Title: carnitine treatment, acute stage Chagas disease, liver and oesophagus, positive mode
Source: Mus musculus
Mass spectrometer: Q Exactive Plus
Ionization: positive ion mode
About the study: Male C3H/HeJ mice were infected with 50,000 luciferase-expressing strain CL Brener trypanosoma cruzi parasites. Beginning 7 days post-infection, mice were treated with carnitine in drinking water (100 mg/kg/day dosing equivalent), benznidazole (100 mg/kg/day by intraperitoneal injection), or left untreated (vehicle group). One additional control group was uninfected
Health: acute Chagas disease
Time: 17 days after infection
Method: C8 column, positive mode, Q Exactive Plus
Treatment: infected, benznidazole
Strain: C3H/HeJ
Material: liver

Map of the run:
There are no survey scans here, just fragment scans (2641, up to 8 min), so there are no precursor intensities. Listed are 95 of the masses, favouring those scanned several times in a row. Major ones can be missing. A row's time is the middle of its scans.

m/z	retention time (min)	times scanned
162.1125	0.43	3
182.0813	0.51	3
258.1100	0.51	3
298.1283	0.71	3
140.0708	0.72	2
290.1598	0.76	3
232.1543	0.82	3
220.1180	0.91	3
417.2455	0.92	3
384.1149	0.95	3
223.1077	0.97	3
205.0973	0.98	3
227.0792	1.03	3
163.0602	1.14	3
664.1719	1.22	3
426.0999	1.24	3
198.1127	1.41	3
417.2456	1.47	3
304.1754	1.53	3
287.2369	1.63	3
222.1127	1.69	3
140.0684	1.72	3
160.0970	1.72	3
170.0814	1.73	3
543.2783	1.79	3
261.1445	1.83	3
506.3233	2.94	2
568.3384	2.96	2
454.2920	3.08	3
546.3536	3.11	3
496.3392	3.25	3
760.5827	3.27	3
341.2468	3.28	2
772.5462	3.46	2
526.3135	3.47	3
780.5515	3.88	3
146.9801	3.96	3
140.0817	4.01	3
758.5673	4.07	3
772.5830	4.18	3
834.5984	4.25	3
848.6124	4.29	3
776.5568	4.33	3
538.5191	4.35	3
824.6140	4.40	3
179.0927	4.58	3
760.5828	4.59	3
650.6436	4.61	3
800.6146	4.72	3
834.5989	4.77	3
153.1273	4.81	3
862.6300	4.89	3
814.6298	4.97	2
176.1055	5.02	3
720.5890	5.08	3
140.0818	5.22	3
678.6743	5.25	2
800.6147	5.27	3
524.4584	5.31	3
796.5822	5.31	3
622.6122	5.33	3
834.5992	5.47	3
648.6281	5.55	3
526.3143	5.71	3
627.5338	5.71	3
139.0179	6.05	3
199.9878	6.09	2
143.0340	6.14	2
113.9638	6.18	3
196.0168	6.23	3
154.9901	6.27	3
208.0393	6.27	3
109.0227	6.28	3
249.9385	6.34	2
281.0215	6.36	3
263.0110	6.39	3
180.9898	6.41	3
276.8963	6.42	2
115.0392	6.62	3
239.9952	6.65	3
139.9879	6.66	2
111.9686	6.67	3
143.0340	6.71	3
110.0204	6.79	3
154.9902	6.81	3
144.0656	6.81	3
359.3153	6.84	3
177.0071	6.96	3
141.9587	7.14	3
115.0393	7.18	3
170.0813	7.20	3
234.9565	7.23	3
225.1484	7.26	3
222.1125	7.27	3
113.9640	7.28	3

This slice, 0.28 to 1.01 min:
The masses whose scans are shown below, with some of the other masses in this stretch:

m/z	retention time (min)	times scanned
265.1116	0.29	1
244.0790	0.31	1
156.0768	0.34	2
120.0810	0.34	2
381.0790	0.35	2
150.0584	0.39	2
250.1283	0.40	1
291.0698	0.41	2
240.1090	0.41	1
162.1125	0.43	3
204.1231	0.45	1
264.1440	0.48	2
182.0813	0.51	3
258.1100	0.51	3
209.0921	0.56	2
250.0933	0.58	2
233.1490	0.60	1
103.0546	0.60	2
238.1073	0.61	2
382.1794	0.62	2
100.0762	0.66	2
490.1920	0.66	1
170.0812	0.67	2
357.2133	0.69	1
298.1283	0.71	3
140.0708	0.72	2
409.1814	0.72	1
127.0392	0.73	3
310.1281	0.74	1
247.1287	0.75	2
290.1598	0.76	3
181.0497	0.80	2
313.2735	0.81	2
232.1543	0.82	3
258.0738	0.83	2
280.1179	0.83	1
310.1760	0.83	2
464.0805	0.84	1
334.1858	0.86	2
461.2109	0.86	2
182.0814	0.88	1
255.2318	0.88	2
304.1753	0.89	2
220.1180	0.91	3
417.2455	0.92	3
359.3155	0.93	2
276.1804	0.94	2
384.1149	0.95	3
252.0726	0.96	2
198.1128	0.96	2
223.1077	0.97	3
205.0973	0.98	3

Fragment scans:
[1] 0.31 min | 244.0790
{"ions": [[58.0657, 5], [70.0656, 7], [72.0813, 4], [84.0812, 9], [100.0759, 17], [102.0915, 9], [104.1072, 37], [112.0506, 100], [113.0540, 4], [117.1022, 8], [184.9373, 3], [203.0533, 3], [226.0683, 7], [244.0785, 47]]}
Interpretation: Ion C8H15NNaO6+, likely [M+Na]+ of C8H15NO6; structure open. Class: Organooxygen compounds.
Peak assignments: 58.0657 C3H8N+; 70.0656 C4H8N+; 72.0813 C4H10N+; 84.0812 C5H10N+; 100.0759 C5H10NO+; 102.0915 C5H12NO+; 104.1072 C5H14NO+; 226.0683 C8H13NNaO5+; 244.0785 precursor
Possible structures for C8H15NO6 [M+Na]+ (probability): N-acetylglucosamine, CC(=O)NC1C(O)OC(CO)C(O)C1O 8%; N-Acetyl-D-Mannosamine, CC(=O)NC(C=O)C(O)C(O)C(O)CO 7%; not listed 85%

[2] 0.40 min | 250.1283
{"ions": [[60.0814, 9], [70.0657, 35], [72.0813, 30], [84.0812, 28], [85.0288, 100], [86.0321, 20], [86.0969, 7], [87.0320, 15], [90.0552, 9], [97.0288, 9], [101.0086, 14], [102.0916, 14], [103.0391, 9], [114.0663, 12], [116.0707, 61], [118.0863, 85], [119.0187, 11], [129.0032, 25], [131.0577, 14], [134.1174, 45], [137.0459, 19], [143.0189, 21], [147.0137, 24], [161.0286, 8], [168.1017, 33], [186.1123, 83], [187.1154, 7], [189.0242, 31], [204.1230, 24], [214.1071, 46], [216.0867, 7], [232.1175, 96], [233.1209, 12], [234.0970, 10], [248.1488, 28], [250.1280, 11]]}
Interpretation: Lipid: CAR 3:0;O2 (C10H19NO6, [M+H]+). The places of the oxygens and of any double bond are not determined.
Peak assignments: 60.0814 C3H10N+; 70.0657 C4H8N+; 72.0813 C4H10N+; 84.0812 C5H10N+; 85.0288 C4H5O2+; 86.0969 C5H12N+; 90.0552 C3H8NO2+; 97.0288 C5H5O2+; 102.0916 C5H12NO+; 103.0391 C4H7O3+; 116.0707 C5H10NO2+; 118.0863 C5H12NO2+; 134.1174 C6H16NO2+; 168.1017 C9H14NO2+; 186.1123 C9H16NO3+; 204.1230 C9H18NO4+; 214.1071 C10H16NO4+; 216.0867 C9H14NO5+; 232.1175 C10H18NO5+; 234.0970 C9H16NO6+; 250.1280 precursor

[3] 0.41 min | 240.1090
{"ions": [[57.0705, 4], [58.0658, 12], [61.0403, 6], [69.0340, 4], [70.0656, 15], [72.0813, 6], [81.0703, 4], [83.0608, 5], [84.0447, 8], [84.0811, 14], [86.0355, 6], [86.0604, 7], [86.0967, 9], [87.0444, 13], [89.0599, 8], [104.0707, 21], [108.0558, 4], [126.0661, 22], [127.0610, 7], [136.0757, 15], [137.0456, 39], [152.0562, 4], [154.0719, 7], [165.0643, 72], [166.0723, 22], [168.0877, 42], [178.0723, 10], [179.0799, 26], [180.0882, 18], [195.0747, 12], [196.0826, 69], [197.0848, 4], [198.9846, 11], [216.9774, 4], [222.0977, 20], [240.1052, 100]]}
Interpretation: C9H13N5O3, [M+H]+: Dihydrobiopterin or an isomer (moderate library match). CC(O)C(O)C1=Nc2c(O)nc(=N)[nH]c2NC1. (Organoheterocyclic compounds > Pteridines and derivatives).
Peak assignments: 127.0610 C4H7N4O+; 154.0719 C5H8N5O+; 165.0643 C6H7N5O+•; 166.0723 C6H8N5O+; 168.0877 C6H10N5O+; 178.0723 C7H8N5O+; 179.0799 C7H9N5O+•; 180.0882 C7H10N5O+; 195.0747 C7H9N5O2+•; 196.0826 C7H10N5O2+

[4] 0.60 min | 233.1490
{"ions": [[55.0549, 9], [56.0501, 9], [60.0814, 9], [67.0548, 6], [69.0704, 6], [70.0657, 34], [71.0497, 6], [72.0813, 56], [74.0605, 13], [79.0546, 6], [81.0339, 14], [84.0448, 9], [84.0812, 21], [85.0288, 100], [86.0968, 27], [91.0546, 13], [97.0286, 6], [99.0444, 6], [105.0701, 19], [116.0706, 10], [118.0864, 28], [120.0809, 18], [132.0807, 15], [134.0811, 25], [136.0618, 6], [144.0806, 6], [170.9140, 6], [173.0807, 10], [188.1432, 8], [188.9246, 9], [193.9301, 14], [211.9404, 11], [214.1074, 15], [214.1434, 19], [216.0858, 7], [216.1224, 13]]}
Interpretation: The ion is C10H21N2O4+.
Peak assignments: 55.0549 C4H7+; 56.0501 C3H6N+; 60.0814 C3H10N+; 67.0548 C5H7+; 69.0704 C5H9+; 70.0657 C4H8N+; 71.0497 C4H7O+; 72.0813 C4H10N+; 74.0605 C3H8NO+; 79.0546 C6H7+; 81.0339 C5H5O+; 84.0448 C4H6NO+; 84.0812 C5H10N+; 85.0288 C4H5O2+; 86.0968 C5H12N+; 91.0546 C7H7+; 97.0286 C5H5O2+; 99.0444 C5H7O2+; 105.0701 C8H9+; 116.0706 C5H10NO2+; 118.0864 C5H12NO2+; 120.0809 C8H10N+; 132.0807 C9H10N+; 134.0811 C5H12NO3+; 144.0806 C10H10N+; 173.0807 C8H13O4+; 216.1224 C10H18NO4+

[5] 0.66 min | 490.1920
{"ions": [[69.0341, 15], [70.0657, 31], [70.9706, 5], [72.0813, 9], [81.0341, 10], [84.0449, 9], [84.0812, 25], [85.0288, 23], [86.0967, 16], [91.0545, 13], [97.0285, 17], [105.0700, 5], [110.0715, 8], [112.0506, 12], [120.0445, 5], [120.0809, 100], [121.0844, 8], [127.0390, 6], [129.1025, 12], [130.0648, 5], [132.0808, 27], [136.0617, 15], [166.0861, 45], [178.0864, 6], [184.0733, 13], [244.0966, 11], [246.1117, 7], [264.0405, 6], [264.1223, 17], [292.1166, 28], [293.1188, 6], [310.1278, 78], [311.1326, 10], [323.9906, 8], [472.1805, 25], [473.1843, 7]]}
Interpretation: Ion C21H32NO12+, likely [M+H]+ of C21H31NO12; structure open.
Peak assignments: 69.0341 C4H5O+; 70.0657 C4H8N+; 72.0813 C4H10N+; 81.0341 C5H5O+; 84.0449 C4H6NO+; 84.0812 C5H10N+; 85.0288 C4H5O2+; 86.0967 C5H12N+; 91.0545 C7H7+; 97.0285 C5H5O2+; 105.0700 C8H9+; 120.0445 C7H6NO+; 120.0809 C8H10N+; 127.0390 C6H7O3+; 130.0648 C9H8N+; 132.0808 C9H10N+; 136.0617 C4H10NO4+; 166.0861 C9H12NO2+; 178.0864 C10H12NO2+; 244.0966 C14H14NO3+; 246.1117 C14H16NO3+; 264.1223 C14H18NO4+; 310.1278 C15H20NO6+; 472.1805 C21H30NO11+

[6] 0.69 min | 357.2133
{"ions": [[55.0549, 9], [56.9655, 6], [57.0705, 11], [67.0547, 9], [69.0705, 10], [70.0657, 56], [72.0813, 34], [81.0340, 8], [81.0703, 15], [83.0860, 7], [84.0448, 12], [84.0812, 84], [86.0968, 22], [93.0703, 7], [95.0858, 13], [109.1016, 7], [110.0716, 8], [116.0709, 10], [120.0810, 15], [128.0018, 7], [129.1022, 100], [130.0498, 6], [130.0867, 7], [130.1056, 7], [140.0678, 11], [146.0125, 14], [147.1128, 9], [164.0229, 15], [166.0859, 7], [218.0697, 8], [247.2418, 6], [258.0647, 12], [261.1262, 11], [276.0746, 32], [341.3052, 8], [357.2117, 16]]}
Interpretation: Ion C16H29N4O5+, likely [M+H]+ of C16H28N4O5; structure open. A better scan would help confirm this.
Peak assignments: 55.0549 C4H7+; 57.0705 C4H9+; 67.0547 C5H7+; 69.0705 C5H9+; 70.0657 C4H8N+; 72.0813 C4H10N+; 81.0340 C5H5O+; 81.0703 C6H9+; 83.0860 C6H11+; 84.0448 C4H6NO+; 84.0812 C5H10N+; 86.0968 C5H12N+; 93.0703 C7H9+; 95.0858 C7H11+; 109.1016 C8H13+; 110.0716 C5H8N3+; 116.0709 C5H10NO2+; 120.0810 C8H10N+; 129.1022 C6H13N2O+; 130.0498 C5H8NO3+; 130.0867 C6H12NO2+; 147.1128 C6H15N2O2+; 164.0229 C7H4N2O3+•; 166.0859 C9H12NO2+; 357.2117 precursor
Possible structures for C16H28N4O5 [M+H]+ (probability): CC(=O)NC(C)C(=O)NC(CCCCN)C(=O)N1CCCC1C(=O)O (in silico) 16%; not listed 84%

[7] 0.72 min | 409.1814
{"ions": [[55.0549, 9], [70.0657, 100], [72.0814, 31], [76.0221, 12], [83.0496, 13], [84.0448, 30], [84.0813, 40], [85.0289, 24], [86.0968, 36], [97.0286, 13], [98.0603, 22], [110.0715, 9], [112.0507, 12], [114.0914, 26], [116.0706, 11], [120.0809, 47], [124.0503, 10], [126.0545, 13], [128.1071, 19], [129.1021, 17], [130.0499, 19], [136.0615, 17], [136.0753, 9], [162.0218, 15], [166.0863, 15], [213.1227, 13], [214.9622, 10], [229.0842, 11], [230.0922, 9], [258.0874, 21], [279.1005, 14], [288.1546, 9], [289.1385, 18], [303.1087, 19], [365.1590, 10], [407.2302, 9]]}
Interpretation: [M+H]+ of C16H28N2O10; a weak lead is N-(1-deoxyfructos-1-yl)-valyl-glutamate, CC(C)C(NCC1(O)OCC(O)C(O)C1O)C(=O)NC(CCC(=O)O)C(=O)O or something close to it.
Peak assignments: 55.0549 C4H7+; 70.0657 C4H8N+; 72.0814 C4H10N+; 83.0496 C5H7O+; 84.0448 C4H6NO+; 84.0813 C5H10N+; 85.0289 C4H5O2+; 86.0968 C5H12N+; 97.0286 C5H5O2+; 98.0603 C5H8NO+; 114.0914 C6H12NO+; 116.0706 C5H10NO2+; 120.0809 C8H10N+; 126.0545 C6H8NO2+; 128.1071 C7H14NO+; 129.1021 C6H13N2O+; 130.0499 C5H8NO3+; 136.0615 C4H10NO4+; 136.0753 C8H10NO+; 166.0863 C9H12NO2+; 213.1227 C10H17N2O3+; 289.1385 C12H21N2O6+; 303.1087 C13H19O8+

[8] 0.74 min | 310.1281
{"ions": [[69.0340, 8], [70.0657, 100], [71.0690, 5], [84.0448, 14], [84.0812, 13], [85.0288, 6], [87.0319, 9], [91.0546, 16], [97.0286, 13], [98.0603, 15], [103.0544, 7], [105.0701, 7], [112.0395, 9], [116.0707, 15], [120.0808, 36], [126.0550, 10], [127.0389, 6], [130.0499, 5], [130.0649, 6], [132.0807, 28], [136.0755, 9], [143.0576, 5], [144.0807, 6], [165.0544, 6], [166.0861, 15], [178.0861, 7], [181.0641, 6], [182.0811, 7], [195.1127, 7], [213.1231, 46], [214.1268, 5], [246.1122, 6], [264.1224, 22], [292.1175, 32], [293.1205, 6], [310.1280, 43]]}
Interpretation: Ion formula probably C15H20NO6+.
Peak assignments: 69.0340 C4H5O+; 70.0657 C4H8N+; 84.0448 C4H6NO+; 84.0812 C5H10N+; 85.0288 C4H5O2+; 91.0546 C7H7+; 97.0286 C5H5O2+; 98.0603 C5H8NO+; 103.0544 C8H7+; 105.0701 C8H9+; 112.0395 C5H6NO2+; 116.0707 C5H10NO2+; 120.0808 C8H10N+; 126.0550 C6H8NO2+; 127.0389 C6H7O3+; 130.0499 C5H8NO3+; 130.0649 C9H8N+; 132.0807 C9H10N+; 136.0755 C8H10NO+; 144.0807 C10H10N+; 165.0544 C9H9O3+; 166.0861 C9H12NO2+; 178.0861 C10H12NO2+; 182.0811 C9H12NO3+; 246.1122 C14H16NO3+; 264.1224 C14H18NO4+; 292.1175 C15H18NO5+; 310.1280 precursor

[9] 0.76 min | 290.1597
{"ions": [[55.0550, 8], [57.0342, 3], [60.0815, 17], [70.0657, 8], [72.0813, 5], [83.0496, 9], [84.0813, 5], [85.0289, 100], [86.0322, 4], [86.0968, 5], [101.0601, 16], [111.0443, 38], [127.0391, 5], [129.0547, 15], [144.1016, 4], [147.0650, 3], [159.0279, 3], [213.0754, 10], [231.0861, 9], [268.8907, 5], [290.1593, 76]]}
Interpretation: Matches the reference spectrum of CAR 6:1;O2: C13H23NO6, ion [M+H]+. Belongs to acylcarnitine.
Peak assignments: 55.0550 C4H7+; 57.0342 C3H5O+; 60.0815 C3H10N+; 83.0496 C5H7O+; 85.0289 C4H5O2+; 101.0601 C5H9O2+; 111.0443 C6H7O2+; 129.0547 C6H9O3+; 144.1016 C7H14NO2+; 213.0754 C10H13O5+; 231.0861 C10H15O6+; 290.1593 precursor

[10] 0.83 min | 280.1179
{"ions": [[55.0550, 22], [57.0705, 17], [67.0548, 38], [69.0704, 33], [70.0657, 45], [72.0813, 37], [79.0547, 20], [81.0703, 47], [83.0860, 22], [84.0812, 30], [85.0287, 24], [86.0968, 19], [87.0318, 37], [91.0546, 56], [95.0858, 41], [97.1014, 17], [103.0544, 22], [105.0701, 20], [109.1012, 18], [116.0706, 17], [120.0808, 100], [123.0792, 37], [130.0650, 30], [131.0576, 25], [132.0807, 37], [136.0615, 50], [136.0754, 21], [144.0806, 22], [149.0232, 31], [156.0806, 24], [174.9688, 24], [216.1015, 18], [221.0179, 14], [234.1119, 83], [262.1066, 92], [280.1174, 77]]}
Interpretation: The ion is C14H18NO5+.
Peak assignments: 55.0550 C4H7+; 57.0705 C4H9+; 67.0548 C5H7+; 69.0704 C5H9+; 70.0657 C4H8N+; 72.0813 C4H10N+; 79.0547 C6H7+; 81.0703 C6H9+; 83.0860 C6H11+; 84.0812 C5H10N+; 85.0287 C4H5O2+; 86.0968 C5H12N+; 91.0546 C7H7+; 95.0858 C7H11+; 97.1014 C7H13+; 103.0544 C8H7+; 105.0701 C8H9+; 109.1012 C8H13+; 116.0706 C5H10NO2+; 120.0808 C8H10N+; 130.0650 C9H8N+; 132.0807 C9H10N+; 136.0615 C4H10NO4+; 136.0754 C8H10NO+; 144.0806 C10H10N+; 149.0232 C8H5O3+; 156.0806 C11H10N+; 216.1015 C13H14NO2+; 234.1119 C13H16NO3+; 262.1066 C14H16NO4+; 280.1174 precursor

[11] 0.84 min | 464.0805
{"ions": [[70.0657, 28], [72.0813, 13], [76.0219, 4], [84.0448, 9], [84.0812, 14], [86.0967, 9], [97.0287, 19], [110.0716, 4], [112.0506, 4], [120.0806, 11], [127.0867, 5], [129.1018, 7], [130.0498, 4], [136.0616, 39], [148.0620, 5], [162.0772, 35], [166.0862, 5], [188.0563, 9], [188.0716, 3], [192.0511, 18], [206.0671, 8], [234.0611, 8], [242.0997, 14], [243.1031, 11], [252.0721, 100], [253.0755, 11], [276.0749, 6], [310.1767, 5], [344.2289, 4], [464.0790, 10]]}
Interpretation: [M+H]+ of C14H18N5O11P. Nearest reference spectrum 2-[[9-[(2S,3S,4R,5R)-3,4-dihydroxy-5-(phosphonooxymethyl)oxolan-2-yl]purin-6-yl]amino]butanedioic acid, O=C(O)CC(Nc1ncnc2c1ncn2C1OC(COP(=O)(O)O)C(O)C1O)C(=O)O; the fit is partial, so an isomer is as likely.
Peak assignments: 84.0448 C4H6NO+; 84.0812 C5H10N+; 86.0967 C5H12N+; 97.0287 C5H5O2+; 110.0716 C5H8N3+; 112.0506 C4H6N3O+; 129.1018 C6H13N2O+; 148.0620 C6H6N5+; 464.0790 precursor

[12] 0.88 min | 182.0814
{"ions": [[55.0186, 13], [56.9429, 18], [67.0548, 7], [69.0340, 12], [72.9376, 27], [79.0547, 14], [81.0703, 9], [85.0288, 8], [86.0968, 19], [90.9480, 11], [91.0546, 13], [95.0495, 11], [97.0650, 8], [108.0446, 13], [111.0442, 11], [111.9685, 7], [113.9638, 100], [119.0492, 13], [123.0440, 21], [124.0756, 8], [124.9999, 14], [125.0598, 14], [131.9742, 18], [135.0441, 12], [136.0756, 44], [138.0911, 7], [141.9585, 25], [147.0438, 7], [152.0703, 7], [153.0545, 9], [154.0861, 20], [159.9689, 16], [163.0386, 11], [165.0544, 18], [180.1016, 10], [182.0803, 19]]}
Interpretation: Ion formula probably C9H12NO3+.

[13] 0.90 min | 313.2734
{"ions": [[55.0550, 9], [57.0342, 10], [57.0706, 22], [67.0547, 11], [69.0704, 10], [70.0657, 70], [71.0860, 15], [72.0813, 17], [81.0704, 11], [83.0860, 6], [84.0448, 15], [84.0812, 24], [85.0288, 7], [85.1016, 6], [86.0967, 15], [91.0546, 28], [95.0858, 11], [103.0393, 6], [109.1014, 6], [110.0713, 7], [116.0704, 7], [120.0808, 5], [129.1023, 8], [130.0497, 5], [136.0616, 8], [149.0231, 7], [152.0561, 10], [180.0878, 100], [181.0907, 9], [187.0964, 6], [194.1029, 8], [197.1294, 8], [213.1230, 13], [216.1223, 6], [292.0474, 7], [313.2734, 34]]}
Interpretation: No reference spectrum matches. No confident formula. Fragments with one fitting formula: 110.0713 C5H8N3+, 109.1014 C8H13+, 103.0393 C4H7O3+, 95.0858 C7H11+, 91.0546 C7H7+, 86.0967 C5H12N+, 85.1016 C6H13+, 85.0288 C4H5O2+, 84.0812 C5H10N+, 84.0448 C4H6NO+, 83.0860 C6H11+, 81.0704 C6H9+, 72.0813 C4H10N+, 71.0860 C5H11+, 70.0657 C4H8N+, 69.0704 C5H9+, 67.0547 C5H7+, 57.0706 C4H9+, 57.0342 C3H5O+, 55.0550 C4H7+.

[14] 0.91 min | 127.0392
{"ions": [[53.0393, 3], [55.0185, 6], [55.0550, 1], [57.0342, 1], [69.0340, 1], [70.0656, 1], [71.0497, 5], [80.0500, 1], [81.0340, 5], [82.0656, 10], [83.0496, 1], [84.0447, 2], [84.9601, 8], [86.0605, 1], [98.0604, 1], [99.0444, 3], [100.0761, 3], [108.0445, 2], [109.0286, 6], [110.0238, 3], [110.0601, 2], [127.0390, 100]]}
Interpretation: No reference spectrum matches. No confident formula. Mass differences fit H2O to 109.0286, CO to 99.0444, CH2O2 to 81.0340, C2H2O3 to 53.0393. Fragments with one fitting formula: 109.0286 C6H5O2+, 99.0444 C5H7O2+, 83.0496 C5H7O+, 81.0340 C5H5O+, 71.0497 C4H7O+, 69.0340 C4H5O+, 57.0342 C3H5O+, 55.0550 C4H7+, 55.0185 C3H3O+, 53.0393 C4H5+.

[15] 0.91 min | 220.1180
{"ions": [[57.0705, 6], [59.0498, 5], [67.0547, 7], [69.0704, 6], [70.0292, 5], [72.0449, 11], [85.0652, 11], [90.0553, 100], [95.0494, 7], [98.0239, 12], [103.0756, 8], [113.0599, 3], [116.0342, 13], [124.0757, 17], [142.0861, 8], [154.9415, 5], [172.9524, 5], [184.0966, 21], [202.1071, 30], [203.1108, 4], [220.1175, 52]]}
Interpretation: Neutral formula C9H17NO5 ([M+H]+); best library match pantothenic acid, SMILES CC(C)(CO)C(O)C(=O)NCCC(=O)O. No standard was run, so an isomer is possible.
Peak assignments: 57.0705 C4H9+; 59.0498 C3H7O+; 67.0547 C5H7+; 69.0704 C5H9+; 70.0292 C3H4NO+; 72.0449 C3H6NO+; 85.0652 C5H9O+; 90.0553 C3H8NO2+; 95.0494 C6H7O+; 98.0239 C4H4NO2+; 103.0756 C5H11O2+; 113.0599 C6H9O2+; 116.0342 C4H6NO3+; 124.0757 C7H10NO+; 142.0861 C7H12NO2+; 184.0966 C9H14NO3+; 202.1071 C9H16NO4+; 220.1175 precursor

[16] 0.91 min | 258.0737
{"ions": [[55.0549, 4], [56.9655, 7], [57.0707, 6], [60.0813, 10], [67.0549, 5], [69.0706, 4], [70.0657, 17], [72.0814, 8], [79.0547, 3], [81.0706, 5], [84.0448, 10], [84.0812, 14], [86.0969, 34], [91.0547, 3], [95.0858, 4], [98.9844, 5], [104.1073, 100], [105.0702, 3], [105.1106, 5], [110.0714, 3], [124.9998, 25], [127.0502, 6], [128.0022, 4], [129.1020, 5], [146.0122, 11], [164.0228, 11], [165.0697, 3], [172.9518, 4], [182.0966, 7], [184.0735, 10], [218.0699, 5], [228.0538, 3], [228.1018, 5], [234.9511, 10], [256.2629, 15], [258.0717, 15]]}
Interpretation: Ion formula probably C12H13NNaO4+. This ion alone may not settle the call.

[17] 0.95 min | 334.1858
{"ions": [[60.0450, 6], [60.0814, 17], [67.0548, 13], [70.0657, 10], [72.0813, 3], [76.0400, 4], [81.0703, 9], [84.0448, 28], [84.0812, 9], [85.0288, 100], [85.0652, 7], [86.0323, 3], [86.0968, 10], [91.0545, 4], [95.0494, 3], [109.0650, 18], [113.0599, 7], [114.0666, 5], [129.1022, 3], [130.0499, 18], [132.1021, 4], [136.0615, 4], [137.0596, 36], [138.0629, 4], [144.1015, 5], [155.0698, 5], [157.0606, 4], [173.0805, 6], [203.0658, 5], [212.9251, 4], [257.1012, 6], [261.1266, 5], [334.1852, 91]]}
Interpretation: Probably CAR 8:1;O3, C15H27NO7, as [M+H]+.
Peak assignments: 60.0450 C2H6NO+; 60.0814 C3H10N+; 67.0548 C5H7+; 70.0657 C4H8N+; 76.0400 C2H6NO2+; 81.0703 C6H9+; 84.0448 C4H6NO+; 84.0812 C5H10N+; 85.0288 C4H5O2+; 85.0652 C5H9O+; 86.0968 C5H12N+; 91.0545 C7H7+; 109.0650 C7H9O+; 113.0599 C6H9O2+; 130.0499 C5H8NO3+; 136.0615 C4H10NO4+; 137.0596 C8H9O2+; 144.1015 C7H14NO2+; 155.0698 C8H11O3+; 173.0805 C8H13O4+; 257.1012 C12H17O6+; 334.1852 precursor

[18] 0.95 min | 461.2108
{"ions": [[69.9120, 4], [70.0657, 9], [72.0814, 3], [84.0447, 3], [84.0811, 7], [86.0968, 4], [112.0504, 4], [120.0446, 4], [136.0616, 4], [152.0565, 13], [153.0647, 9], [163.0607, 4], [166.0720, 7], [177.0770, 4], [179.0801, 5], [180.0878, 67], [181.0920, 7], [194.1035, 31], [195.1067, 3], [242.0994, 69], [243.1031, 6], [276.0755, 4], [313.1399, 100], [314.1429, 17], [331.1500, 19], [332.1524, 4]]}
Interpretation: Elutes with scan 15, and the two masses fit one molecule, C9H17NO5, as [M+H]+ there and [2M+Na]+ here. That would make the ion C18H34N2NaO10+.
Peak assignments: 70.0657 C4H8N+; 84.0811 C5H10N+; 120.0446 C7H6NO+; 136.0616 C4H10NO4+; 152.0565 C4H10NO5+; 153.0647 C5H10N2NaO2+; 166.0720 C5H12NO5+; 179.0801 C7H12N2NaO2+; 180.0878 C6H14NO5+; 194.1035 C7H16NO5+; 242.0994 C9H17NNaO5+; 331.1500 C14H23N2O7+

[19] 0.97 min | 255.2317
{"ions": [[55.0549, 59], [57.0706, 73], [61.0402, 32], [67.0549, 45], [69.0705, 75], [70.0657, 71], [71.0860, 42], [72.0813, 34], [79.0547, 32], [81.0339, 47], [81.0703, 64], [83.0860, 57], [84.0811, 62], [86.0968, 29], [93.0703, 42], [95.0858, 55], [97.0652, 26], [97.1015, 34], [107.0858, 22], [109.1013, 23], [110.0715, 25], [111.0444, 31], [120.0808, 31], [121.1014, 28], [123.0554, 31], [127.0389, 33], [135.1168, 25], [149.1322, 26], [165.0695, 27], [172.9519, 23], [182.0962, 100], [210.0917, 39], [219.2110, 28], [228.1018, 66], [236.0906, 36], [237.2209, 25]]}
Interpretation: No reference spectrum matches. No confident formula. Mass differences fit H2O to 237.2209, 2 H2O to 219.2110. Fragments with one fitting formula: 109.1013 C8H13+, 97.1015 C7H13+, 97.0652 C6H9O+, 95.0858 C7H11+, 83.0860 C6H11+, 81.0703 C6H9+, 71.0860 C5H11+, 69.0705 C5H9+, 67.0549 C5H7+, 57.0706 C4H9+, 55.0549 C4H7+.

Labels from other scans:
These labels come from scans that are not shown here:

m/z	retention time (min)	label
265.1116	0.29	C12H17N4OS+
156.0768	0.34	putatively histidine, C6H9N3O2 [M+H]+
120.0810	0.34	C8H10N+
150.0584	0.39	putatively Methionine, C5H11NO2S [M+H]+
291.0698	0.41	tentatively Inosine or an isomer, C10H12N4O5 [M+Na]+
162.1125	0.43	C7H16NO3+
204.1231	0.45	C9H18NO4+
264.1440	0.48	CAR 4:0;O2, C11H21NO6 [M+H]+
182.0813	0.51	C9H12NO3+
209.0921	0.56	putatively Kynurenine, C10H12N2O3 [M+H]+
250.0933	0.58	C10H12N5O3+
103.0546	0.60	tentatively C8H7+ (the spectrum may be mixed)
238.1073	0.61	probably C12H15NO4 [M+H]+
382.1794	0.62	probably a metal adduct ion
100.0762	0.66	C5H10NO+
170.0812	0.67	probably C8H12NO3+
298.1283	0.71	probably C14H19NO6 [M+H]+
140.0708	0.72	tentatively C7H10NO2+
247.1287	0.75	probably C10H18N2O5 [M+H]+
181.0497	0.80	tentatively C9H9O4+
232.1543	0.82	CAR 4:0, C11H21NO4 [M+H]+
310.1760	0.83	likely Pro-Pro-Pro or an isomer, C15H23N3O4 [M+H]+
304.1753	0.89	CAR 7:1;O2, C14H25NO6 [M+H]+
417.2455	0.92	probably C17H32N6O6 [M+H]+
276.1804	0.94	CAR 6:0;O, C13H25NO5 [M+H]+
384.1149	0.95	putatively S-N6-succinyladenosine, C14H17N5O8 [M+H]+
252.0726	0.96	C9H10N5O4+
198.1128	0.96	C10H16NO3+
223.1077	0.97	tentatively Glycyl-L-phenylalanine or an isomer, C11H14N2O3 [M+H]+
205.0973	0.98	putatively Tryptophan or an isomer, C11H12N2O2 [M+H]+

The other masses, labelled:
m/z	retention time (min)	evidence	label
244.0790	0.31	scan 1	probably C8H15NO6 [M+Na]+
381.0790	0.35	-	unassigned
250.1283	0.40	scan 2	CAR 3:0;O2, C10H19NO6 [M+H]+
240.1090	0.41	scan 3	tentatively Dihydrobiopterin or an isomer, C9H13N5O3 [M+H]+
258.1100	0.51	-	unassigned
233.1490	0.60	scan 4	C10H21N2O4+
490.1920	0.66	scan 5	probably C21H31NO12 [M+H]+
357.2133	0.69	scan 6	probably C16H28N4O5 [M+H]+
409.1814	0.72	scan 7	tentatively N-(1-deoxyfructos-1-yl)-valyl-glutamate or an isomer, C16H28N2O10 [M+H]+
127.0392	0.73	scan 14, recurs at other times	unassigned (perhaps background, or a peak's tail)
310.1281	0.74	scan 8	tentatively C15H20NO6+
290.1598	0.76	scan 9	putatively CAR 6:1;O2, C13H23NO6 [M+H]+
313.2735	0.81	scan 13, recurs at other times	unassigned (perhaps background, or a peak's tail)
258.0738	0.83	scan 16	tentatively C12H13NNaO4+
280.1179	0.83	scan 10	C14H18NO5+
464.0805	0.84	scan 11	tentatively 2-[[9-[(2S,3S,4R,5R)-3,4-dihydroxy-5-(phosphonooxymethyl)oxolan-2-yl]purin-6-yl]amino]butanedioic acid or an isomer, C14H18N5O11P [M+H]+
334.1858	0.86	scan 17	likely CAR 8:1;O3, C15H27NO7 [M+H]+
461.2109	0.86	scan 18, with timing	probably [2M+Na]+ of the molecule that gives 220.1180 (putatively pantothenic acid)
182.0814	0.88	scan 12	tentatively C9H12NO3+
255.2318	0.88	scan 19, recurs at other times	unassigned (perhaps background, or a peak's tail)
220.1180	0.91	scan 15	putatively pantothenic acid, C9H17NO5 [M+H]+
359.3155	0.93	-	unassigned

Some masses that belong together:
- At 0.91 min, 2 masses probably come from one molecule, putatively pantothenic acid (C9H17NO5): 220.1180 [M+H]+ and 461.2109 [2M+Na]+.